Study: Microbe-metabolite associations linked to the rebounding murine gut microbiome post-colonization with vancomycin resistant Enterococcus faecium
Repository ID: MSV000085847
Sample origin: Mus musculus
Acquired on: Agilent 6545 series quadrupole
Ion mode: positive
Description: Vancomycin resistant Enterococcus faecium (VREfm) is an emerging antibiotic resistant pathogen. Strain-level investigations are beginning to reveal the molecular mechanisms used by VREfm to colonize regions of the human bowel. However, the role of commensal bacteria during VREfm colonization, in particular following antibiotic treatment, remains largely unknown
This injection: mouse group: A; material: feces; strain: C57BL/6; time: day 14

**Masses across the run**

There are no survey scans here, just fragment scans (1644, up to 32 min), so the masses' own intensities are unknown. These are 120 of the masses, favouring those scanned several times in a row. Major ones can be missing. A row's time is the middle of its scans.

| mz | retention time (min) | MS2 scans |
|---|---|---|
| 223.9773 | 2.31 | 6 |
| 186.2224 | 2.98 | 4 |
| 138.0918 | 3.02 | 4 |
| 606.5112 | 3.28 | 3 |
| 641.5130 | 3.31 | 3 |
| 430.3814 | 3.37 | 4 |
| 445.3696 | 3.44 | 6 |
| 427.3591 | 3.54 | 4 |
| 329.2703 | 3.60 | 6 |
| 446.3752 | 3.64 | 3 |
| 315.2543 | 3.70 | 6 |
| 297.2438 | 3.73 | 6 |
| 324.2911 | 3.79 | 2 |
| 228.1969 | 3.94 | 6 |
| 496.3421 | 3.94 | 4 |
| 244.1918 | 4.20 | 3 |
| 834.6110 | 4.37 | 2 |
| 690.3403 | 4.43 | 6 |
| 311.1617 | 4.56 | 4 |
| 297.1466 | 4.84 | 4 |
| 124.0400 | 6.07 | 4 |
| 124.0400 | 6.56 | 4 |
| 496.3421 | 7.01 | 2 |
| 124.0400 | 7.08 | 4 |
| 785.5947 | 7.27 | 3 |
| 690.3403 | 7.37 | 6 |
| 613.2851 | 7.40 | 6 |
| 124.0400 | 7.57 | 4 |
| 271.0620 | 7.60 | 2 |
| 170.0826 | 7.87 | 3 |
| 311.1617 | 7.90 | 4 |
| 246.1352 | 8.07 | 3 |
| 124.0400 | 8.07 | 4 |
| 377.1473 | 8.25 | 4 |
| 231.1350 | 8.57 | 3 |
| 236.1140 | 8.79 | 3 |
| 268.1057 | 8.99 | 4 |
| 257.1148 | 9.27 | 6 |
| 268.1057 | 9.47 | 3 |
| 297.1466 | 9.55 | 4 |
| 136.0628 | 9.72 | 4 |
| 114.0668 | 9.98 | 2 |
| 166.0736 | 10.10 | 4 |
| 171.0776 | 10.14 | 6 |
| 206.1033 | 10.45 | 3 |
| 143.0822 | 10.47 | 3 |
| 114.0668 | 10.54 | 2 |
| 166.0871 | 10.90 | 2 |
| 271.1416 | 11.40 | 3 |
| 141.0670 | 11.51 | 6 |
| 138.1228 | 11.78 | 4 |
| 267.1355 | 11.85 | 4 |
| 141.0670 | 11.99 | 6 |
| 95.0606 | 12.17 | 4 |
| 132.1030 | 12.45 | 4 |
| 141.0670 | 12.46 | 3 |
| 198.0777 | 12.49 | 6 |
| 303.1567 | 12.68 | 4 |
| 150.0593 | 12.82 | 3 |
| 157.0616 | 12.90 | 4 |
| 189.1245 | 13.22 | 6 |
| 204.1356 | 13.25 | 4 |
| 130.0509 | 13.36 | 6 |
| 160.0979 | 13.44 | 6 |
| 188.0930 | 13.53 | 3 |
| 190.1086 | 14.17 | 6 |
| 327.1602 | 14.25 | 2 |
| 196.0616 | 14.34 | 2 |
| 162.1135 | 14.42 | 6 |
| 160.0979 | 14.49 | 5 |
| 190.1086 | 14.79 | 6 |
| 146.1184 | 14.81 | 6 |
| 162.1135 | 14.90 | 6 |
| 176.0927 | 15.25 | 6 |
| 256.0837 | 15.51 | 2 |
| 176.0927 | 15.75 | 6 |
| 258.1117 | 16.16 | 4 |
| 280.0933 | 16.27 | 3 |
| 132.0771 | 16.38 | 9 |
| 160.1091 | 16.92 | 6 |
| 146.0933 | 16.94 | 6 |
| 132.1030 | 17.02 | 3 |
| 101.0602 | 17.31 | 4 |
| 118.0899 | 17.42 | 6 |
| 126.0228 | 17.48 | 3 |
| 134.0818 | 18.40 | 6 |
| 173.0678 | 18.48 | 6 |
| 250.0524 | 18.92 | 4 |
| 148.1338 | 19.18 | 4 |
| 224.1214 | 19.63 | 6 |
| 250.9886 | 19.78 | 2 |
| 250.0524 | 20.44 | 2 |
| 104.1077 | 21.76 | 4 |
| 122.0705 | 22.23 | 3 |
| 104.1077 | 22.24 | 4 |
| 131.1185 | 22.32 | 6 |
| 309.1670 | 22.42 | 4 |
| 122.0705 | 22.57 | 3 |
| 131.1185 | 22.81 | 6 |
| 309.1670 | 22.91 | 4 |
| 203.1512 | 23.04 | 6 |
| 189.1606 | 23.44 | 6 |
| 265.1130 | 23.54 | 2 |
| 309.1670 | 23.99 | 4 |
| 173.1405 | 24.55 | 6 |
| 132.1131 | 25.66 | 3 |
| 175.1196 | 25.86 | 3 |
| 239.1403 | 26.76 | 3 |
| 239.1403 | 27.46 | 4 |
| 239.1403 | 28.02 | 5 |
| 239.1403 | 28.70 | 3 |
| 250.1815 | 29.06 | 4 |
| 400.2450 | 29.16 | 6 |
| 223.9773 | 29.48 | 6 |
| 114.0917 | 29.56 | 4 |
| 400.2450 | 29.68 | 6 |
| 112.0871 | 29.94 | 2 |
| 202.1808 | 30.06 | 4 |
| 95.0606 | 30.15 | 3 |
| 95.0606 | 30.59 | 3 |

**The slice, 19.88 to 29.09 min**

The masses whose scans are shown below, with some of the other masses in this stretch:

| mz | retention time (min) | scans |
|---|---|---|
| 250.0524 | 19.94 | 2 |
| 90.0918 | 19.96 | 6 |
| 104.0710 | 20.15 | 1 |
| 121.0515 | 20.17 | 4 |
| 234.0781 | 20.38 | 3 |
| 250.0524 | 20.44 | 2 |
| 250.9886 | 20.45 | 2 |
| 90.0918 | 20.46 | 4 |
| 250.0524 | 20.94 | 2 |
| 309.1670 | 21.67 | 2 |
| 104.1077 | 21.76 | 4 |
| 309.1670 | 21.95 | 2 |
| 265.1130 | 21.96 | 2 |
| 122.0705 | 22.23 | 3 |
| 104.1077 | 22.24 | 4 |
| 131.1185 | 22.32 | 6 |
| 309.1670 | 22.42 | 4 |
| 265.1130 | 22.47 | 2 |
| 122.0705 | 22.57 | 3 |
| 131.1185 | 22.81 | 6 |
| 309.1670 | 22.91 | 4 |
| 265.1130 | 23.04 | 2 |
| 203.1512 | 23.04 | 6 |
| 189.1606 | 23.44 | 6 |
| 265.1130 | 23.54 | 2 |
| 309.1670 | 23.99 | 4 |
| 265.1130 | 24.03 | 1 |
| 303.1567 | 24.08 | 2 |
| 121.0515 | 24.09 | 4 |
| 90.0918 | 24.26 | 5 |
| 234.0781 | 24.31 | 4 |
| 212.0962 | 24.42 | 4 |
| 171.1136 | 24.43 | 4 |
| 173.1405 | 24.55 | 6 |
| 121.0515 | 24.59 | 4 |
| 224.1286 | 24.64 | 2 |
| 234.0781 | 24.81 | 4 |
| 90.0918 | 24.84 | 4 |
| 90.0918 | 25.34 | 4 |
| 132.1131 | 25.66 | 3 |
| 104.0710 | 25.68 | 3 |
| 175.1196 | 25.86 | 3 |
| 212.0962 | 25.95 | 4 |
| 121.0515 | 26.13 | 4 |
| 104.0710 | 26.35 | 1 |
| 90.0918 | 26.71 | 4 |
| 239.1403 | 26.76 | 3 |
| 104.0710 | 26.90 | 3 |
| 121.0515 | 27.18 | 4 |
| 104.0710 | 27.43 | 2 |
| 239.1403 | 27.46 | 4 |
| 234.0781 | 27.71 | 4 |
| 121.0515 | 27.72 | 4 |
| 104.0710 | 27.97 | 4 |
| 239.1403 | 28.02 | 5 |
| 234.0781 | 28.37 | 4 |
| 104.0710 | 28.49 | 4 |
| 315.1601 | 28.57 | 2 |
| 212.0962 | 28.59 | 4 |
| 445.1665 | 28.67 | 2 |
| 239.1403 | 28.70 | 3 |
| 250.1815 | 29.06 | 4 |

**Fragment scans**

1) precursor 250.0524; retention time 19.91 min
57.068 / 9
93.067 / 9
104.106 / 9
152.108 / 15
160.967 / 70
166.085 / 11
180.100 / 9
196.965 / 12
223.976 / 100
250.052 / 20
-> Reads as inorganic or metal-containing ion. A better scan would help confirm this. Estimated probability 0.78.

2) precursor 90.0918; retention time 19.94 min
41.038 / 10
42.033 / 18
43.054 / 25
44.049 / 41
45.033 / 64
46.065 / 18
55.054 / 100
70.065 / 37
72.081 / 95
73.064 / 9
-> [M+H]+ of C4H11NO; best candidate, uncertain: Dimethylethanolamine, CN(C)CCO. Estimated probability 0.57.
Ranked candidates for C4H11NO [M+H]+: Dimethylethanolamine, CN(C)CCO: 0.57 | 3-aminobutan-2-ol, CC(N)C(C)O: 0.15 | not listed: 0.28
Peaks: 41.038 C3H5+ | 42.033 C2H4N+ | 43.054 C3H7+ (CH5NO lost) | 44.049 C2H6N+ (C2H6O lost) | 45.033 C2H5O+ (C2H7N lost) | 46.065 C2H8N+ (C2H4O lost) | 55.054 C4H7+ (H2O + NH3 lost) | 72.081 C4H10N+ (H2O lost) | 73.064 C4H9O+ (NH3 lost)

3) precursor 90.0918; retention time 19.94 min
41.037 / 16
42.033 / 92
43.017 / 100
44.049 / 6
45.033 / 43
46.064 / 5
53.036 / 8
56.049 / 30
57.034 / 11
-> [M+H]+ of C4H11NO; best candidate, uncertain: Dimethylethanolamine, CN(C)CCO. A better scan would help confirm this. Estimated probability 0.52.
Ranked candidates for C4H11NO [M+H]+: Dimethylethanolamine, CN(C)CCO: 0.52 | 3-aminobutan-2-ol, CC(N)C(C)O: 0.13 | not listed: 0.35
Peaks: 42.033 C2H4N+ | 43.017 C2H3O+ | 44.049 C2H6N+ (C2H6O lost) | 45.033 C2H5O+ (C2H7N lost) | 46.064 C2H8N+ (C2H4O lost) | 56.049 C3H6N+

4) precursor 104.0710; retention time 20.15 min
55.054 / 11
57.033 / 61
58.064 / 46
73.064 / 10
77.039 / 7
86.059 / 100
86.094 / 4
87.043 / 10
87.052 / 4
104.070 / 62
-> Ion formula C4H10NO2+; adduct and structure open. A better scan would help confirm this.

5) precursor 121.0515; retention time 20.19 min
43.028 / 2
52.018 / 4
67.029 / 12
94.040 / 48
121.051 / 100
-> Likely Purine, c1ncc2nc[nH]c2n1 (C5H4N4, [M+H]+). Estimated probability 0.86.
Ranked candidates for C5H4N4 [M+H]+: Purine, c1ncc2nc[nH]c2n1: 0.86 | not listed: 0.14
Peaks: 52.018 C3H2N+ (C2H3N3 lost) | 67.029 C3H3N2+ (C2H2N2 lost) | 94.040 C4H4N3+ (HCN lost) | 121.051 precursor

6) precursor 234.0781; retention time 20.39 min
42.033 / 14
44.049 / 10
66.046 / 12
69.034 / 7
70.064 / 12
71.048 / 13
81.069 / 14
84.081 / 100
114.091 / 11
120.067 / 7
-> [M+Na]+ of C7H17NO4S; best candidate, uncertain: C[N+](C)(CCO)CCCS(=O)(=O)[O-]. A better scan would help confirm this. Estimated probability 0.64.
Ranked candidates for C7H17NO4S [M+Na]+: C[N+](C)(CCO)CCCS(=O)(=O)[O-]: 0.64 | not listed: 0.36
Peaks: 42.033 C2H4N+ | 44.049 C2H6N+ (C5H11NaO4S lost) | 69.034 C4H5O+ | 71.048 C4H7O+ | 84.081 C5H10N+ | 114.091 C6H12NO+

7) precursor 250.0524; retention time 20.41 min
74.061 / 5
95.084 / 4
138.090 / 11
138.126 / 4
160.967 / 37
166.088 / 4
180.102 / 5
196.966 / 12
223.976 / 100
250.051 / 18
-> Reads as inorganic or metal-containing ion. Estimated probability 0.80.

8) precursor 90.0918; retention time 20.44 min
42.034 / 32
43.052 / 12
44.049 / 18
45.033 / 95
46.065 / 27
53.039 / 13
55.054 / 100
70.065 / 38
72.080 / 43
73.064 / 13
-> [M+H]+ of C4H11NO; best candidate, uncertain: Dimethylethanolamine, CN(C)CCO. Estimated probability 0.57.
Ranked candidates for C4H11NO [M+H]+: Dimethylethanolamine, CN(C)CCO: 0.57 | 3-aminobutan-2-ol, CC(N)C(C)O: 0.15 | not listed: 0.28
Peaks: 42.034 C2H4N+ | 44.049 C2H6N+ (C2H6O lost) | 45.033 C2H5O+ (C2H7N lost) | 46.065 C2H8N+ (C2H4O lost) | 55.054 C4H7+ (H2O + NH3 lost) | 72.080 C4H10N+ (H2O lost) | 73.064 C4H9O+ (NH3 lost)

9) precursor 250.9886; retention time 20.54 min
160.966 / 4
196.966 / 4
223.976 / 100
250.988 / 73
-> Reads as inorganic or metal-containing ion. Estimated probability 0.80.

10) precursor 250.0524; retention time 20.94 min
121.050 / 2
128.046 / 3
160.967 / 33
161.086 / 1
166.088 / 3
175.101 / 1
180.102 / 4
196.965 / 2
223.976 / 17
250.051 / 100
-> Ion formula C7H17KNO4S+; adduct and structure open. This ion alone may not settle the call. Estimated probability 0.95.
Peaks: 121.050 C4H9O4+ (C3H8KNS lost) | 128.046 C4H11KNO+ (C3H6O3S lost) | 160.967 C3H6KO3S+ (C4H11NO lost) | 250.051 precursor

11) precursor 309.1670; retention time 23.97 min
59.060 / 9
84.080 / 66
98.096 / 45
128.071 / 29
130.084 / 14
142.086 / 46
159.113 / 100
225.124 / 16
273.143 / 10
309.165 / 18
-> C12H25N2O7+; most likely C12H24N2O7 as [M+H]+. No structure assigned. Estimated probability 0.98.
Ranked candidates for C12H24N2O7 [M+H]+: fructosyl-lysine, NC(CCCCNCC(=O)C(O)C(O)C(O)CO)C(=O)O: 0.27 | e-Fructoselysine, NC(CCCCNCC1(O)OC(CO)C(O)C1O)C(=O)O: 0.04 | NC(CCCCNCC1(O)OCC(O)C(O)C1O)C(=O)O: 0.04 | NCCCCC(NCC1(O)OC(CO)C(O)C1O)C(=O)O: 0.03 | not listed: 0.62
Peaks: 59.060 C2H7N2+ | 84.080 C5H10N+ | 98.096 C6H12N+ | 128.071 C6H10NO2+ (C6H15NO5 lost) | 142.086 C7H12NO2+ (C5H13NO5 lost) | 159.113 C7H15N2O2+ (C5H10O5 lost) | 309.165 precursor

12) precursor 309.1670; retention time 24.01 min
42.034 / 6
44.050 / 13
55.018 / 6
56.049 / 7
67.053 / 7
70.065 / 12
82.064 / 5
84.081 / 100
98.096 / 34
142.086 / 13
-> C12H25N2O7+; most likely C12H24N2O7 as [M+H]+. No structure assigned. Estimated probability 1.00. Class: Carboxylic acids and derivatives.
Ranked candidates for C12H24N2O7 [M+H]+: fructosyl-lysine, NC(CCCCNCC(=O)C(O)C(O)C(O)CO)C(=O)O: 0.48 | NCCCCC(NCC1(O)OCC(O)C(O)C1O)C(=O)O: 0.07 | e-Fructoselysine, NC(CCCCNCC1(O)OC(CO)C(O)C1O)C(=O)O: 0.03 | not listed: 0.42
Peaks: 42.034 C2H4N+ | 44.050 C2H6N+ | 55.018 C3H3O+ | 56.049 C3H6N+ | 67.053 C5H7+ | 70.065 C4H8N+ | 84.081 C5H10N+ | 98.096 C6H12N+ | 142.086 C7H12NO2+ (C5H13NO5 lost)

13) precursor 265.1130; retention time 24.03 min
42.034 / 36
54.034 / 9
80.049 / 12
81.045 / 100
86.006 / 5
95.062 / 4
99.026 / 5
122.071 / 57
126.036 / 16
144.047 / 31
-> [M]+ of Thiamine (C12H17N4OS); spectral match. Cc1c(CCO)sc[n+]1Cc1cnc(C)nc1N.
Peaks: 42.034 C2H4N+ | 54.034 C3H4N+ | 80.049 C5H6N+ (C7H11N3OS lost) | 81.045 C4H5N2+ (C8H12N2OS lost) | 99.026 C5H7S+ (C7H10N4O lost) | 122.071 C6H8N3+ (*Cc1cnc(C)nc1N) | 126.036 C6H8NS+ (C6H9N3O lost) | 144.047 C6H10NOS+ (C6H7N3 lost)

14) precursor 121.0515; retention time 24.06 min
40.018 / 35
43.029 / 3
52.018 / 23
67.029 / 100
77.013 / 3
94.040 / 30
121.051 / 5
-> Purine, C5H4N4, [M+H]+, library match (level 2). SMILES c1ncc2nc[nH]c2n1.
Peaks: 40.018 C2H2N+ (C3H3N3 lost) | 52.018 C3H2N+ (C2H3N3 lost) | 67.029 C3H3N2+ (C2H2N2 lost) | 94.040 C4H4N3+ (HCN lost) | 121.051 precursor

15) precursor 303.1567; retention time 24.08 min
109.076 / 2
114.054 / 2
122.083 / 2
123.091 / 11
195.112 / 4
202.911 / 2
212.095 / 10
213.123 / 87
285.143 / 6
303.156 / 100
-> C13H23N2O6+; most likely C13H22N2O6 as [M+H]+. No structure assigned. Estimated probability 0.71.
Ranked candidates for C13H22N2O6 [M+H]+: Palythinol, COC1=C(NC(C)CO)CC(O)(CO)CC1=NCC(=O)O: 0.16 | COC1=C(NCCO)CC(O)(CO)CC1=[N+](C)CC(=O)[O-]: 0.06 | not listed: 0.78
Peaks: 123.091 C7H11N2+ (C6H12O6 lost) | 195.112 C10H15N2O2+ (C3H8O4 lost) | 213.123 C10H17N2O3+ (C3H6O3 lost) | 285.143 C13H21N2O5+ (H2O lost) | 303.156 precursor

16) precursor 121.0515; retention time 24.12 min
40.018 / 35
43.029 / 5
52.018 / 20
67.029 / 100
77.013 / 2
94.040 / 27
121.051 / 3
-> Putatively Purine (C5H4N4, [M+H]+): c1ncc2nc[nH]c2n1 A positional isomer or stereoisomer could give the same spectrum.
Peaks: 40.018 C2H2N+ (C3H3N3 lost) | 52.018 C3H2N+ (C2H3N3 lost) | 67.029 C3H3N2+ (C2H2N2 lost) | 94.040 C4H4N3+ (HCN lost) | 121.051 precursor

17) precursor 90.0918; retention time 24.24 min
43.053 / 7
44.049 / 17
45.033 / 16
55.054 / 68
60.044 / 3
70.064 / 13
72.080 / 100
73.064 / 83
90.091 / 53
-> C4H12NO+; most likely C4H11NO as [M+H]+. No structure assigned. Estimated probability 1.00.
Ranked candidates for C4H11NO [M+H]+: Dimethylethanolamine, CN(C)CCO: 0.40 | 4-Amino-1-butanol, NCCCCO: 0.09 | 3-aminobutan-2-ol, CC(N)C(C)O: 0.04 | not listed: 0.47
Peaks: 43.053 C3H7+ (CH5NO lost) | 44.049 C2H6N+ (C2H6O lost) | 45.033 C2H5O+ (C2H7N lost) | 55.054 C4H7+ (H2O + NH3 lost) | 72.080 C4H10N+ (H2O lost) | 73.064 C4H9O+ (NH3 lost) | 90.091 precursor

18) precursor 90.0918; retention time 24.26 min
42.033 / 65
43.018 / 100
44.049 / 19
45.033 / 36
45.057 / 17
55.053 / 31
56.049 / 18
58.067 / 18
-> C4H12NO+; most likely C4H11NO as [M+H]+. No structure assigned. Estimated probability 0.97. Class: Organonitrogen compounds.
Ranked candidates for C4H11NO [M+H]+: Dimethylethanolamine, CN(C)CCO: 0.35 | not listed: 0.65
Peaks: 42.033 C2H4N+ | 43.018 C2H3O+ | 44.049 C2H6N+ (C2H6O lost) | 45.033 C2H5O+ (C2H7N lost) | 55.053 C4H7+ (H2O + NH3 lost) | 56.049 C3H6N+

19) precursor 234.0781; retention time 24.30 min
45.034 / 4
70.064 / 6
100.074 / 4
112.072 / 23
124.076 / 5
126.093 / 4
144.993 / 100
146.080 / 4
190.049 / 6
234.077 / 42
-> C7H17NNaO4S+; most likely C7H17NO4S as [M+Na]+. No structure assigned. Estimated probability 0.93.
Ranked candidates for C7H17NO4S [M+Na]+: C[N+](C)(CCO)CCCS(=O)(=O)[O-]: 0.46 | not listed: 0.54
Peaks: 45.034 C2H5O+ (C5H12NNaO3S lost) | 112.072 C4H11NNaO+ (C3H6O3S lost) | 124.076 C7H10NO+ | 144.993 C3H6NaO3S+ (C4H11NO lost) | 146.080 C6H12NO3+ | 234.077 precursor

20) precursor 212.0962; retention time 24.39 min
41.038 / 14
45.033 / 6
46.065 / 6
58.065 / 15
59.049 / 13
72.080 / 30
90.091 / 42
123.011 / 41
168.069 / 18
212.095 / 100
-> Ion formula C7H18NO4S+; adduct and structure open. Estimated probability 1.00.
Peaks: 41.038 C3H5+ | 45.033 C2H5O+ (C5H13NO3S lost) | 46.065 C2H8N+ (C5H10O4S lost) | 58.065 C3H8N+ (C4H10O4S lost) | 59.049 C3H7O+ (C4H11NO3S lost) | 72.080 C4H10N+ (C3H8O4S lost) | 90.091 C4H12NO+ (C3H6O3S lost) | 123.011 C3H7O3S+ (C4H11NO lost) | 168.069 C5H14NO3S+ (C2H4O lost) | 212.095 precursor

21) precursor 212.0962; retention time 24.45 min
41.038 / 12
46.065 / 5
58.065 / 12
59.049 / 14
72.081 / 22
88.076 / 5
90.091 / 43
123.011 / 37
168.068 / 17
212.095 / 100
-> Ion formula C7H18NO4S+; adduct and structure open. Estimated probability 1.00.
Peaks: 41.038 C3H5+ | 46.065 C2H8N+ (C5H10O4S lost) | 58.065 C3H8N+ (C4H10O4S lost) | 59.049 C3H7O+ (C4H11NO3S lost) | 72.081 C4H10N+ (C3H8O4S lost) | 88.076 C4H10NO+ (C3H8O3S lost) | 90.091 C4H12NO+ (C3H6O3S lost) | 123.011 C3H7O3S+ (C4H11NO lost) | 168.068 C5H14NO3S+ (C2H4O lost) | 212.095 precursor

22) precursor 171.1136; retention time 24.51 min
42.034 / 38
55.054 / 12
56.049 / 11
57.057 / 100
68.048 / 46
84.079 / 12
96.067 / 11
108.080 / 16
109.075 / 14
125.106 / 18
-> Ion formula C8H15N2O2+; adduct and structure open. Estimated probability 0.99.
Peaks: 42.034 C2H4N+ (C6H11NO2 lost) | 55.054 C4H7+ (C4H8N2O2 lost) | 56.049 C3H6N+ (C5H9NO2 lost)

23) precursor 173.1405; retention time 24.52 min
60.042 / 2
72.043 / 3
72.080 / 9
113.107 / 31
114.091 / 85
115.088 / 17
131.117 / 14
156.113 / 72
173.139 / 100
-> C7H16N4O, seen as [M+H]+. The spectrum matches Acetylagmatine, NC(N)=NCCCCNC(C)=O (MSI level 2).
Peaks: 113.107 C6H13N2+ (CH4N2O lost) | 114.091 C6H12NO+ (*CCCCNC(C)=O) | 131.117 C6H15N2O+ (CH2N2 lost) | 156.113 C7H14N3O+ (NH3 lost) | 173.139 precursor

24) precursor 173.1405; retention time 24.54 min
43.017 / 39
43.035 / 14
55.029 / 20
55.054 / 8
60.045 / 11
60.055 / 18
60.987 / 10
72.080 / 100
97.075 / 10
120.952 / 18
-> C7H17N4O+; most likely C7H16N4O as [M+H]+. No structure assigned. Estimated probability 0.98.
Ranked candidates for C7H16N4O [M+H]+: Acetylagmatine, CC(=O)NCCCCNC(=N)N: 0.21 | not listed: 0.79
Peaks: 43.017 C2H3O+ (C5H14N4 lost) | 55.029 C2H3N2+ (C5H14N2O lost) | 55.054 C4H7+ (C3H10N4O lost) | 60.045 C2H6NO+ (C5H11N3 lost) | 72.080 C4H10N+ (C3H7N3O lost)

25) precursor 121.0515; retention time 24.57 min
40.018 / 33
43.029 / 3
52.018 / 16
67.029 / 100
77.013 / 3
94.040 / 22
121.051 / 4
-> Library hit: Purine; C5H4N4; [M+H]+; c1ncc2nc[nH]c2n1.
Peaks: 40.018 C2H2N+ (C3H3N3 lost) | 52.018 C3H2N+ (C2H3N3 lost) | 67.029 C3H3N2+ (C2H2N2 lost) | 94.040 C4H4N3+ (HCN lost) | 121.051 precursor

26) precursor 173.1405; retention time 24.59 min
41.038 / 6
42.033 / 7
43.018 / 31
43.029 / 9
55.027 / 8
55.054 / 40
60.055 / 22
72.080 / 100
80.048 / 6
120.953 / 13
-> C7H17N4O+; most likely C7H16N4O as [M+H]+. No structure assigned. Estimated probability 0.98.
Ranked candidates for C7H16N4O [M+H]+: Acetylagmatine, CC(=O)NCCCCNC(=N)N: 0.21 | not listed: 0.79
Peaks: 41.038 C3H5+ (C4H12N4O lost) | 42.033 C2H4N+ (C5H13N3O lost) | 43.018 C2H3O+ (C5H14N4 lost) | 55.054 C4H7+ (C3H10N4O lost) | 72.080 C4H10N+ (C3H7N3O lost) | 80.048 C5H6N+

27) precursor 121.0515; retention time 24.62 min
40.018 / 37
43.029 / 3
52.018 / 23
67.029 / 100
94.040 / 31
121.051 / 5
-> Putatively Purine (C5H4N4, [M+H]+): c1ncc2nc[nH]c2n1 Stereochemistry is not determined.
Peaks: 40.018 C2H2N+ (C3H3N3 lost) | 52.018 C3H2N+ (C2H3N3 lost) | 67.029 C3H3N2+ (C2H2N2 lost) | 94.040 C4H4N3+ (HCN lost) | 121.051 precursor

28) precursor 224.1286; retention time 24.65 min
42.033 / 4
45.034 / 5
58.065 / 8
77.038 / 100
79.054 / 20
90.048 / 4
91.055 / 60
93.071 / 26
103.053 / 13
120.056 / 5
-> Ion formula C12H18NO3+; adduct and structure open. Estimated probability 1.00.
Peaks: 45.034 C2H5O+ (C10H13NO2 lost) | 58.065 C3H8N+ (C9H10O3 lost) | 77.038 C6H5+ (C6H13NO3 lost) | 79.054 C6H7+ (C6H11NO3 lost) | 91.055 C7H7+ (C5H11NO3 lost) | 103.053 C8H7+ (C4H11NO3 lost)

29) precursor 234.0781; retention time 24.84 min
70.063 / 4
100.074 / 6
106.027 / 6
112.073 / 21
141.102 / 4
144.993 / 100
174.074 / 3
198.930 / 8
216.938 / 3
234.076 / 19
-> C7H17NNaO4S+; most likely C7H17NO4S as [M+Na]+. No structure assigned. Estimated probability 0.93.
Ranked candidates for C7H17NO4S [M+Na]+: C[N+](C)(CCO)CCCS(=O)(=O)[O-]: 0.46 | not listed: 0.54
Peaks: 112.073 C4H11NNaO+ (C3H6O3S lost) | 144.993 C3H6NaO3S+ (C4H11NO lost) | 234.076 precursor

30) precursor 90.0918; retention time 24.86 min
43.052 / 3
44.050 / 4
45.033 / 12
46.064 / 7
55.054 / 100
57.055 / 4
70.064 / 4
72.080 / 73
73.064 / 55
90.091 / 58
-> Ion formula C4H12NO+; adduct and structure open. May be an in-source fragment. Estimated probability 1.00.
Peaks: 45.033 C2H5O+ (C2H7N lost) | 46.064 C2H8N+ (C2H4O lost) | 55.054 C4H7+ (H2O + NH3 lost) | 72.080 C4H10N+ (H2O lost) | 73.064 C4H9O+ (NH3 lost) | 90.091 precursor

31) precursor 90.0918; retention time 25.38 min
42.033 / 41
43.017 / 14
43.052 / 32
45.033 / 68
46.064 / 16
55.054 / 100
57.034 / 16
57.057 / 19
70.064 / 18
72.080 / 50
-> C4H12NO+; most likely C4H11NO as [M+H]+. No structure assigned. A better scan would help confirm this. Estimated probability 0.93.
Ranked candidates for C4H11NO [M+H]+: Dimethylethanolamine, CN(C)CCO: 0.36 | 4-Amino-1-butanol, NCCCCO: 0.09 | 3-aminobutan-2-ol, CC(N)C(C)O: 0.04 | not listed: 0.51
Peaks: 42.033 C2H4N+ | 43.017 C2H3O+ | 45.033 C2H5O+ (C2H7N lost) | 46.064 C2H8N+ (C2H4O lost) | 55.054 C4H7+ (H2O + NH3 lost) | 72.080 C4H10N+ (H2O lost)

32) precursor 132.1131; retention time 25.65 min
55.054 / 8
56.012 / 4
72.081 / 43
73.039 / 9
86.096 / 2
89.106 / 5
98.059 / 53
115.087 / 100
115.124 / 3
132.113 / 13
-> [M+H]+ of C5H13N3O; best candidate, uncertain: N-carbamoylputrescine, NCCCCNC(N)=O. Estimated probability 0.69.
Ranked candidates for C5H13N3O [M+H]+: N-carbamoylputrescine, NCCCCNC(N)=O: 0.69 | not listed: 0.31
Peaks: 55.054 C4H7+ (CH7N3O lost) | 72.081 C4H10N+ (CH4N2O lost) | 73.039 C2H5N2O+ (C3H9N lost) | 89.106 C4H13N2+ (HNCO lost) | 115.087 C5H11N2O+ (NH3 lost) | 132.113 precursor

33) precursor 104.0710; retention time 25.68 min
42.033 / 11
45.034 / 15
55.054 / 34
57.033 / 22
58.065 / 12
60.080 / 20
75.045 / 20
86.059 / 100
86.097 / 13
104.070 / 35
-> [M+H]+ of C4H9NO2; best candidate, uncertain: 3-aminoisobutanoic acid, CC(CN)C(=O)O. Estimated probability 0.65.
Ranked candidates for C4H9NO2 [M+H]+: 3-aminoisobutanoic acid, CC(CN)C(=O)O: 0.65 | not listed: 0.35
Peaks: 42.033 C2H4N+ (C2H6O2 lost) | 45.034 C2H5O+ (C2H5NO lost) | 57.033 C3H5O+ (CH5NO lost) | 58.065 C3H8N+ (CH2O2 lost) | 60.080 C3H10N+ (CO2 lost) | 75.045 C3H7O2+ (CH3N lost) | 86.059 C4H8NO+ (H2O lost) | 104.070 precursor

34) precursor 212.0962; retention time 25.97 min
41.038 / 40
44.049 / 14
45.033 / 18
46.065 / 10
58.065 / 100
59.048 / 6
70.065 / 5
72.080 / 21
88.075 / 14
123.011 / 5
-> Likely C[N+](C)(CCO)CCCS(=O)(=O)[O-] (C7H18NO4S, [M]+). Estimated probability 0.81.
Ranked candidates for C7H17NO4S [M]+: C[N+](C)(CCO)CCCS(=O)(=O)[O-]: 0.81 | not listed: 0.19
Peaks: 41.038 C3H5+ | 44.049 C2H6N+ (C5H12O4S lost) | 45.033 C2H5O+ (C5H13NO3S lost) | 46.065 C2H8N+ (C5H10O4S lost) | 58.065 C3H8N+ dimethyliminium | 59.048 C3H7O+ (C4H11NO3S lost) | 70.065 C4H8N+ | 72.080 C4H10N+ (C3H8O4S lost) | 88.075 C4H10NO+ (C3H8O3S lost) | 123.011 C3H7O3S+ (C4H11NO lost)

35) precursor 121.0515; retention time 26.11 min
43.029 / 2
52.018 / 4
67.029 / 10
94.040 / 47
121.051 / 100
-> Likely Purine, c1ncc2nc[nH]c2n1 (C5H4N4, [M+H]+). Estimated probability 0.86.
Ranked candidates for C5H4N4 [M+H]+: Purine, c1ncc2nc[nH]c2n1: 0.86 | not listed: 0.14
Peaks: 52.018 C3H2N+ (C2H3N3 lost) | 67.029 C3H3N2+ (C2H2N2 lost) | 94.040 C4H4N3+ (HCN lost) | 121.051 precursor

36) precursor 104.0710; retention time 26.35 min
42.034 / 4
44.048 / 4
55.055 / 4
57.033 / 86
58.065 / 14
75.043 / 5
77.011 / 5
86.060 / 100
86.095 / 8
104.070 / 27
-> [M+H]+ of C4H9NO2; a weak lead is 3-aminoisobutanoic acid, CC(CN)C(=O)O or something close to it. Estimated probability 0.68.
Ranked candidates for C4H9NO2 [M+H]+: 3-aminoisobutanoic acid, CC(CN)C(=O)O: 0.39 | not listed: 0.61
Peaks: 42.034 C2H4N+ (C2H6O2 lost) | 57.033 C3H5O+ (CH5NO lost) | 58.065 C3H8N+ (CH2O2 lost) | 75.043 C3H7O2+ (CH3N lost) | 86.060 C4H8NO+ (H2O lost) | 104.070 precursor

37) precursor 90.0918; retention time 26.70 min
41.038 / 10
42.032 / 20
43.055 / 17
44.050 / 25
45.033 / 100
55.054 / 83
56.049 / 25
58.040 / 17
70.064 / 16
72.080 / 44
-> [M+H]+ of C4H11NO; best candidate, uncertain: Dimethylethanolamine, CN(C)CCO. Estimated probability 0.57.
Ranked candidates for C4H11NO [M+H]+: Dimethylethanolamine, CN(C)CCO: 0.57 | 3-aminobutan-2-ol, CC(N)C(C)O: 0.15 | not listed: 0.28
Peaks: 41.038 C3H5+ | 43.055 C3H7+ (CH5NO lost) | 44.050 C2H6N+ (C2H6O lost) | 45.033 C2H5O+ (C2H7N lost) | 55.054 C4H7+ (H2O + NH3 lost) | 56.049 C3H6N+ | 72.080 C4H10N+ (H2O lost)

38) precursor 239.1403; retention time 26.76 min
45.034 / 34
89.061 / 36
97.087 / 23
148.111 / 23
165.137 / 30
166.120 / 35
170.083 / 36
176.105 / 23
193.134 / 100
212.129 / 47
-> Ion formula C12H19N2O3+; adduct and structure open.

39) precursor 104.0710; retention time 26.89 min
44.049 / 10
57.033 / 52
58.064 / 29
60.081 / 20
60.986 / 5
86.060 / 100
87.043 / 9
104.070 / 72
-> [M+H]+ of C4H9NO2; a weak lead is 3-aminoisobutanoic acid, CC(CN)C(=O)O or something close to it. Estimated probability 0.68.
Ranked candidates for C4H9NO2 [M+H]+: 3-aminoisobutanoic acid, CC(CN)C(=O)O: 0.39 | not listed: 0.61
Peaks: 44.049 C2H6N+ (C2H4O2 lost) | 57.033 C3H5O+ (CH5NO lost) | 58.064 C3H8N+ (CH2O2 lost) | 60.081 C3H10N+ (CO2 lost) | 86.060 C4H8NO+ (H2O lost) | 87.043 C4H7O2+ (NH3 lost) | 104.070 precursor

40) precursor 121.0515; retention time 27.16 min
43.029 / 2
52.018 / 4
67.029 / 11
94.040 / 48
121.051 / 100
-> Likely Purine, c1ncc2nc[nH]c2n1 (C5H4N4, [M+H]+). Estimated probability 0.86.
Ranked candidates for C5H4N4 [M+H]+: Purine, c1ncc2nc[nH]c2n1: 0.86 | not listed: 0.14
Peaks: 52.018 C3H2N+ (C2H3N3 lost) | 67.029 C3H3N2+ (C2H2N2 lost) | 94.040 C4H4N3+ (HCN lost) | 121.051 precursor

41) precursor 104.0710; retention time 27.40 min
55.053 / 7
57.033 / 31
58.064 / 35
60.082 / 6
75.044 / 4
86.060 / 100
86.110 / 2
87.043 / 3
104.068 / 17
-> [M+H]+ of C4H9NO2; a weak lead is 3-aminoisobutanoic acid, CC(CN)C(=O)O or something close to it. Estimated probability 0.69.
Ranked candidates for C4H9NO2 [M+H]+: 3-aminoisobutanoic acid, CC(CN)C(=O)O: 0.40 | not listed: 0.60
Peaks: 57.033 C3H5O+ (CH5NO lost) | 58.064 C3H8N+ (CH2O2 lost) | 60.082 C3H10N+ (CO2 lost) | 75.044 C3H7O2+ (CH3N lost) | 86.060 C4H8NO+ (H2O lost)

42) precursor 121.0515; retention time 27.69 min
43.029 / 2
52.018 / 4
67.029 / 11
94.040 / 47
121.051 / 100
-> Likely Purine, c1ncc2nc[nH]c2n1 (C5H4N4, [M+H]+). Estimated probability 0.86.
Ranked candidates for C5H4N4 [M+H]+: Purine, c1ncc2nc[nH]c2n1: 0.86 | not listed: 0.14
Peaks: 52.018 C3H2N+ (C2H3N3 lost) | 67.029 C3H3N2+ (C2H2N2 lost) | 94.040 C4H4N3+ (HCN lost) | 121.051 precursor

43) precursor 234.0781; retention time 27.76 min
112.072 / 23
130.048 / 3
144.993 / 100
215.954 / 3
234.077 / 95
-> [M+Na]+ of C7H17NO4S; best candidate, uncertain: C[N+](C)(CCO)CCCS(=O)(=O)[O-]. Estimated probability 0.57. Class: Organic sulfonic acids and derivatives. A better scan would help confirm this.
Ranked candidates for C7H17NO4S [M+Na]+: C[N+](C)(CCO)CCCS(=O)(=O)[O-]: 0.57 | not listed: 0.43
Peaks: 112.072 C4H11NNaO+ (C3H6O3S lost) | 144.993 C3H6NaO3S+ (C4H11NO lost) | 234.077 precursor

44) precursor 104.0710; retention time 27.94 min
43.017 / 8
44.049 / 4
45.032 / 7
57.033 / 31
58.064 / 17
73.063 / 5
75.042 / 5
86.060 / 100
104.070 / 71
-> [M+H]+ of C4H9NO2; a weak lead is 3-aminoisobutanoic acid, CC(CN)C(=O)O or something close to it. Estimated probability 0.69.
Ranked candidates for C4H9NO2 [M+H]+: 3-aminoisobutanoic acid, CC(CN)C(=O)O: 0.39 | not listed: 0.61
Peaks: 44.049 C2H6N+ (C2H4O2 lost) | 45.032 C2H5O+ (C2H5NO lost) | 57.033 C3H5O+ (CH5NO lost) | 58.064 C3H8N+ (CH2O2 lost) | 86.060 C4H8NO+ (H2O lost) | 104.070 precursor

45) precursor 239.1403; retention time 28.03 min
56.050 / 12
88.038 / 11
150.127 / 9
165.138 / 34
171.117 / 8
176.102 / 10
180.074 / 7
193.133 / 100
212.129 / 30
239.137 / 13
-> Ion formula C12H19N2O3+; adduct and structure open. A better scan would help confirm this. Estimated probability 0.96.
Ranked candidates for C12H18N2O3 [M+H]+: O=C(O)C1C2CNCC(C2)C2CCCC(=O)N21: 0.04 | 2-amino-6-(2-formyl-5-methylpyrrol-1-yl)hexanoic acid, Cc1ccc(C=O)n1CCCCC(N)C(=O)O (in silico): 0.04 | O=C(O)C1CC2(CN1)CC1(CCCC1)NC2=O: 0.03 | not listed: 0.89
Peaks: 56.050 C3H6N+ (C9H13NO3 lost) | 88.038 C3H6NO2+ (C9H13NO lost) | 150.127 C10H16N+ (C2H3NO3 lost) | 165.138 C10H17N2+ (C2H2O3 lost) | 193.133 C11H17N2O+ (CH2O2 lost) | 239.137 precursor

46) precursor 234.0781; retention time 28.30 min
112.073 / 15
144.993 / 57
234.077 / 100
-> C7H17NNaO4S+; most likely C7H17NO4S as [M+Na]+. No structure assigned. Estimated probability 0.77. Class: Organic sulfonic acids and derivatives.
Ranked candidates for C7H17NO4S [M+Na]+: C[N+](C)(CCO)CCCS(=O)(=O)[O-]: 0.22 | not listed: 0.78
Peaks: 112.073 C4H11NNaO+ (C3H6O3S lost) | 144.993 C3H6NaO3S+ (C4H11NO lost) | 234.077 precursor

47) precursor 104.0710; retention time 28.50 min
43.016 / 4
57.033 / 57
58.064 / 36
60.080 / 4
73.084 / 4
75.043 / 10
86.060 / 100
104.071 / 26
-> [M+H]+ of C4H9NO2; a weak lead is 3-aminoisobutanoic acid, CC(CN)C(=O)O or something close to it. Estimated probability 0.69.
Ranked candidates for C4H9NO2 [M+H]+: 3-aminoisobutanoic acid, CC(CN)C(=O)O: 0.40 | not listed: 0.60
Peaks: 57.033 C3H5O+ (CH5NO lost) | 58.064 C3H8N+ (CH2O2 lost) | 86.060 C4H8NO+ (H2O lost) | 104.071 precursor

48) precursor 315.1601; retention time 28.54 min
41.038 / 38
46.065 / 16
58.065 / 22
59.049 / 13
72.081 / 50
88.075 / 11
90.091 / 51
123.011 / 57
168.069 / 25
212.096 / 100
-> Small ions: 90.091 C4H12NO+, 88.075 C4H10NO+, 72.081 C4H10N+, 59.049 C3H7O+, 58.065 C3H8N+, 46.065 C2H8N+, 41.038 C3H5+.

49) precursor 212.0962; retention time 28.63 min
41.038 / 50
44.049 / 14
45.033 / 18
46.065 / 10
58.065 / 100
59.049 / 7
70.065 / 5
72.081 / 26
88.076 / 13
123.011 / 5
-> Likely C[N+](C)(CCO)CCCS(=O)(=O)[O-] (C7H18NO4S, [M]+). Estimated probability 0.81. Class: Organic sulfonic acids and derivatives.
Ranked candidates for C7H17NO4S [M]+: C[N+](C)(CCO)CCCS(=O)(=O)[O-]: 0.81 | not listed: 0.19
Peaks: 41.038 C3H5+ | 44.049 C2H6N+ (C5H12O4S lost) | 45.033 C2H5O+ (C5H13NO3S lost) | 46.065 C2H8N+ (C5H10O4S lost) | 58.065 C3H8N+ dimethyliminium | 59.049 C3H7O+ (C4H11NO3S lost) | 70.065 C4H8N+ | 72.081 C4H10N+ (C3H8O4S lost) | 88.076 C4H10NO+ (C3H8O3S lost) | 123.011 C3H7O3S+ (C4H11NO lost)

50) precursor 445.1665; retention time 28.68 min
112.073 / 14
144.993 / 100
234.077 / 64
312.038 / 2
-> Tentative composition C14H34N2NaO8S2+. Estimated probability 0.69.
Peaks: 112.073 C4H11NNaO+ | 234.077 C7H17NNaO4S+

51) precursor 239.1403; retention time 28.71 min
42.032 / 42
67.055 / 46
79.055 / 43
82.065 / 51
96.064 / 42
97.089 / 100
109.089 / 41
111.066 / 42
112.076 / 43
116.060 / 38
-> Tentative composition C12H19N2O3+. Estimated probability 0.84.
Ranked candidates for C12H18N2O3 [M+H]+: Secobarbital, C=CCC1(C(C)CCC)C(O)=NC(=O)N=C1O: 0.07 | C=CCC1(C(C)C)C(=O)N(C)C(=O)N(C)C1=O: 0.04 | not listed: 0.89
Peaks: 67.055 C5H7+ (C7H12N2O3 lost) | 79.055 C6H7+ (C6H12N2O3 lost) | 82.065 C5H8N+ (C7H11NO3 lost) | 112.076 C6H10NO+ (C6H9NO2 lost)

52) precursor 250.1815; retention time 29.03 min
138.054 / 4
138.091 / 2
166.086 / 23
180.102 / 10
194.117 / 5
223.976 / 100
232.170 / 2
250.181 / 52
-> Tentative composition C15H24NO2+. Much of the strong signal is not assigned to this ion.

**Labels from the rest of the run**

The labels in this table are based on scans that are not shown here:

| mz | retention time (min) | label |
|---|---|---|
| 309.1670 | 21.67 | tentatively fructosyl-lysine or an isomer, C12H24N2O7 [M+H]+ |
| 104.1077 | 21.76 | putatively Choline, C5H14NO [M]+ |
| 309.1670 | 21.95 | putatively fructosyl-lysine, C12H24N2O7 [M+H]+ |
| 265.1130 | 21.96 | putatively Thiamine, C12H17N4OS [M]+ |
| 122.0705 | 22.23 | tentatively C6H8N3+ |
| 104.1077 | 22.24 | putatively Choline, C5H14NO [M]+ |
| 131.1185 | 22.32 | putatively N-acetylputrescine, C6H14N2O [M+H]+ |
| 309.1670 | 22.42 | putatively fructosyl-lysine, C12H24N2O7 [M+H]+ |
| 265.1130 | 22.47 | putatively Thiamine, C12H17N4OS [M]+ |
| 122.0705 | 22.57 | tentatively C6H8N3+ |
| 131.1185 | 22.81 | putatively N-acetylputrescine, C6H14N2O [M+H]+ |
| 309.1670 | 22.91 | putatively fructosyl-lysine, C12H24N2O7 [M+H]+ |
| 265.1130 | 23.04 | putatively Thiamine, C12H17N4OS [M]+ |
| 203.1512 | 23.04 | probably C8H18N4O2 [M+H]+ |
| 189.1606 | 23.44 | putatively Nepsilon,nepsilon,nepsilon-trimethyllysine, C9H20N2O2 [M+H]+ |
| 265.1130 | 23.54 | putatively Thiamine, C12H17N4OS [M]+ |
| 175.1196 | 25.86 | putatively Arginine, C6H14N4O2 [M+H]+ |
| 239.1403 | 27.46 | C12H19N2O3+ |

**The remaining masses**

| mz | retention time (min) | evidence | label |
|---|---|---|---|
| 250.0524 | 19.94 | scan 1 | probably an inorganic or metal-containing ion |
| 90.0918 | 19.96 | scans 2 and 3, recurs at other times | tentatively Dimethylethanolamine, C4H11NO [M+H]+ (perhaps background, or a peak's tail) |
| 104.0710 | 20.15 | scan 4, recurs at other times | probably C4H10NO2+ (perhaps background, or a peak's tail) |
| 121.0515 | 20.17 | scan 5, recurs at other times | likely Purine, C5H4N4 [M+H]+ (perhaps background, or a peak's tail) |
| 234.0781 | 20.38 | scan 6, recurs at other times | tentatively C[N+](C)(CCO)CCCS(=O)(=O)[O-], C7H17NO4S [M+Na]+, usually a lab contaminant (perhaps background, or a peak's tail) |
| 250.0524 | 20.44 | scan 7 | probably an inorganic or metal-containing ion |
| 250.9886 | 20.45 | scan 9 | probably an inorganic or metal-containing ion |
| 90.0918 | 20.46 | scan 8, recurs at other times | tentatively Dimethylethanolamine, C4H11NO [M+H]+ (perhaps background, or a peak's tail) |
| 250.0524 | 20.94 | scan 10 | probably C7H17KNO4S+ |
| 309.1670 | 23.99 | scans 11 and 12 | probably C12H24N2O7 [M+H]+ |
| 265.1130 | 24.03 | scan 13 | putatively Thiamine, C12H17N4OS [M]+ |
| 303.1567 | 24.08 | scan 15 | probably C13H22N2O6 [M+H]+ |
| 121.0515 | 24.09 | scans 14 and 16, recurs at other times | putatively Purine, C5H4N4 [M+H]+ (perhaps background, or a peak's tail) |
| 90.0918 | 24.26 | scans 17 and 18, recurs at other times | probably C4H11NO [M+H]+ (perhaps background, or a peak's tail) |
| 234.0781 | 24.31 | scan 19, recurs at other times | probably C7H17NO4S [M+Na]+ (perhaps background, or a peak's tail) |
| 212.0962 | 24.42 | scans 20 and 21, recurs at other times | C7H18NO4S+ (perhaps background, or a peak's tail) |
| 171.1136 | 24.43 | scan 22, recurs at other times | C8H15N2O2+ (perhaps background, or a peak's tail) |
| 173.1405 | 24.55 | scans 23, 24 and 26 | putatively Acetylagmatine, C7H16N4O [M+H]+ |
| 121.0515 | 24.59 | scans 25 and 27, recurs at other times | putatively Purine, C5H4N4 [M+H]+ (perhaps background, or a peak's tail) |
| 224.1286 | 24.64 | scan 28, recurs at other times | C12H18NO3+ (perhaps background, or a peak's tail) |
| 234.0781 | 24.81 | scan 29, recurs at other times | probably C7H17NO4S [M+Na]+ (perhaps background, or a peak's tail) |
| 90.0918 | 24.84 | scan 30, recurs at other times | C4H12NO+ (perhaps background, or a peak's tail) |
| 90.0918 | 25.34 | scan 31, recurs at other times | probably C4H11NO [M+H]+ (perhaps background, or a peak's tail) |
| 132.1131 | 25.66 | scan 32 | tentatively N-carbamoylputrescine, C5H13N3O [M+H]+ |
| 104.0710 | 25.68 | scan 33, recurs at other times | tentatively 3-aminoisobutanoic acid, C4H9NO2 [M+H]+ (perhaps background, or a peak's tail) |
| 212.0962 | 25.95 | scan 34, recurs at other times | likely C[N+](C)(CCO)CCCS(=O)(=O)[O-], C7H18NO4S [M]+, usually a lab contaminant (perhaps background, or a peak's tail) |
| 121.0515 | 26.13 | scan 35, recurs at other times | likely Purine, C5H4N4 [M+H]+ (perhaps background, or a peak's tail) |
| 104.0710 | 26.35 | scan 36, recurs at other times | tentatively 3-aminoisobutanoic acid or an isomer, C4H9NO2 [M+H]+ (perhaps background, or a peak's tail) |
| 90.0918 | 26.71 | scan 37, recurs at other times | tentatively Dimethylethanolamine, C4H11NO [M+H]+ (perhaps background, or a peak's tail) |
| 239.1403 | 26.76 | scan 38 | probably C12H19N2O3+ |
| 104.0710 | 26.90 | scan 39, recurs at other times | tentatively 3-aminoisobutanoic acid or an isomer, C4H9NO2 [M+H]+ (perhaps background, or a peak's tail) |
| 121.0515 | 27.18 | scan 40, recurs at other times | likely Purine, C5H4N4 [M+H]+ (perhaps background, or a peak's tail) |
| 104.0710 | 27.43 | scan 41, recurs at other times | tentatively 3-aminoisobutanoic acid or an isomer, C4H9NO2 [M+H]+ (perhaps background, or a peak's tail) |
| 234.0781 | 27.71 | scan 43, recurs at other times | tentatively C[N+](C)(CCO)CCCS(=O)(=O)[O-], C7H17NO4S [M+Na]+, usually a lab contaminant (perhaps background, or a peak's tail) |
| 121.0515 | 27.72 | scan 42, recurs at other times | likely Purine, C5H4N4 [M+H]+ (perhaps background, or a peak's tail) |
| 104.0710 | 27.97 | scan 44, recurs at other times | tentatively 3-aminoisobutanoic acid or an isomer, C4H9NO2 [M+H]+ (perhaps background, or a peak's tail) |
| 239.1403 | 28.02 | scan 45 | probably C12H19N2O3+ |
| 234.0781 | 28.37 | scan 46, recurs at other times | probably C7H17NO4S [M+Na]+ (perhaps background, or a peak's tail) |
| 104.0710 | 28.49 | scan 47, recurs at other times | tentatively 3-aminoisobutanoic acid or an isomer, C4H9NO2 [M+H]+ (perhaps background, or a peak's tail) |
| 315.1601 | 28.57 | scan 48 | not assigned |
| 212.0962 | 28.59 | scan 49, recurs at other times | likely C[N+](C)(CCO)CCCS(=O)(=O)[O-], C7H18NO4S [M]+, usually a lab contaminant (perhaps background, or a peak's tail) |
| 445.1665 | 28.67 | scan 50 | tentatively C14H34N2NaO8S2+ |
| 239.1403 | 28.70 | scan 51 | tentatively C12H19N2O3+ |
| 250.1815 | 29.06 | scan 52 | tentatively C15H24NO2+ (the spectrum may be mixed) |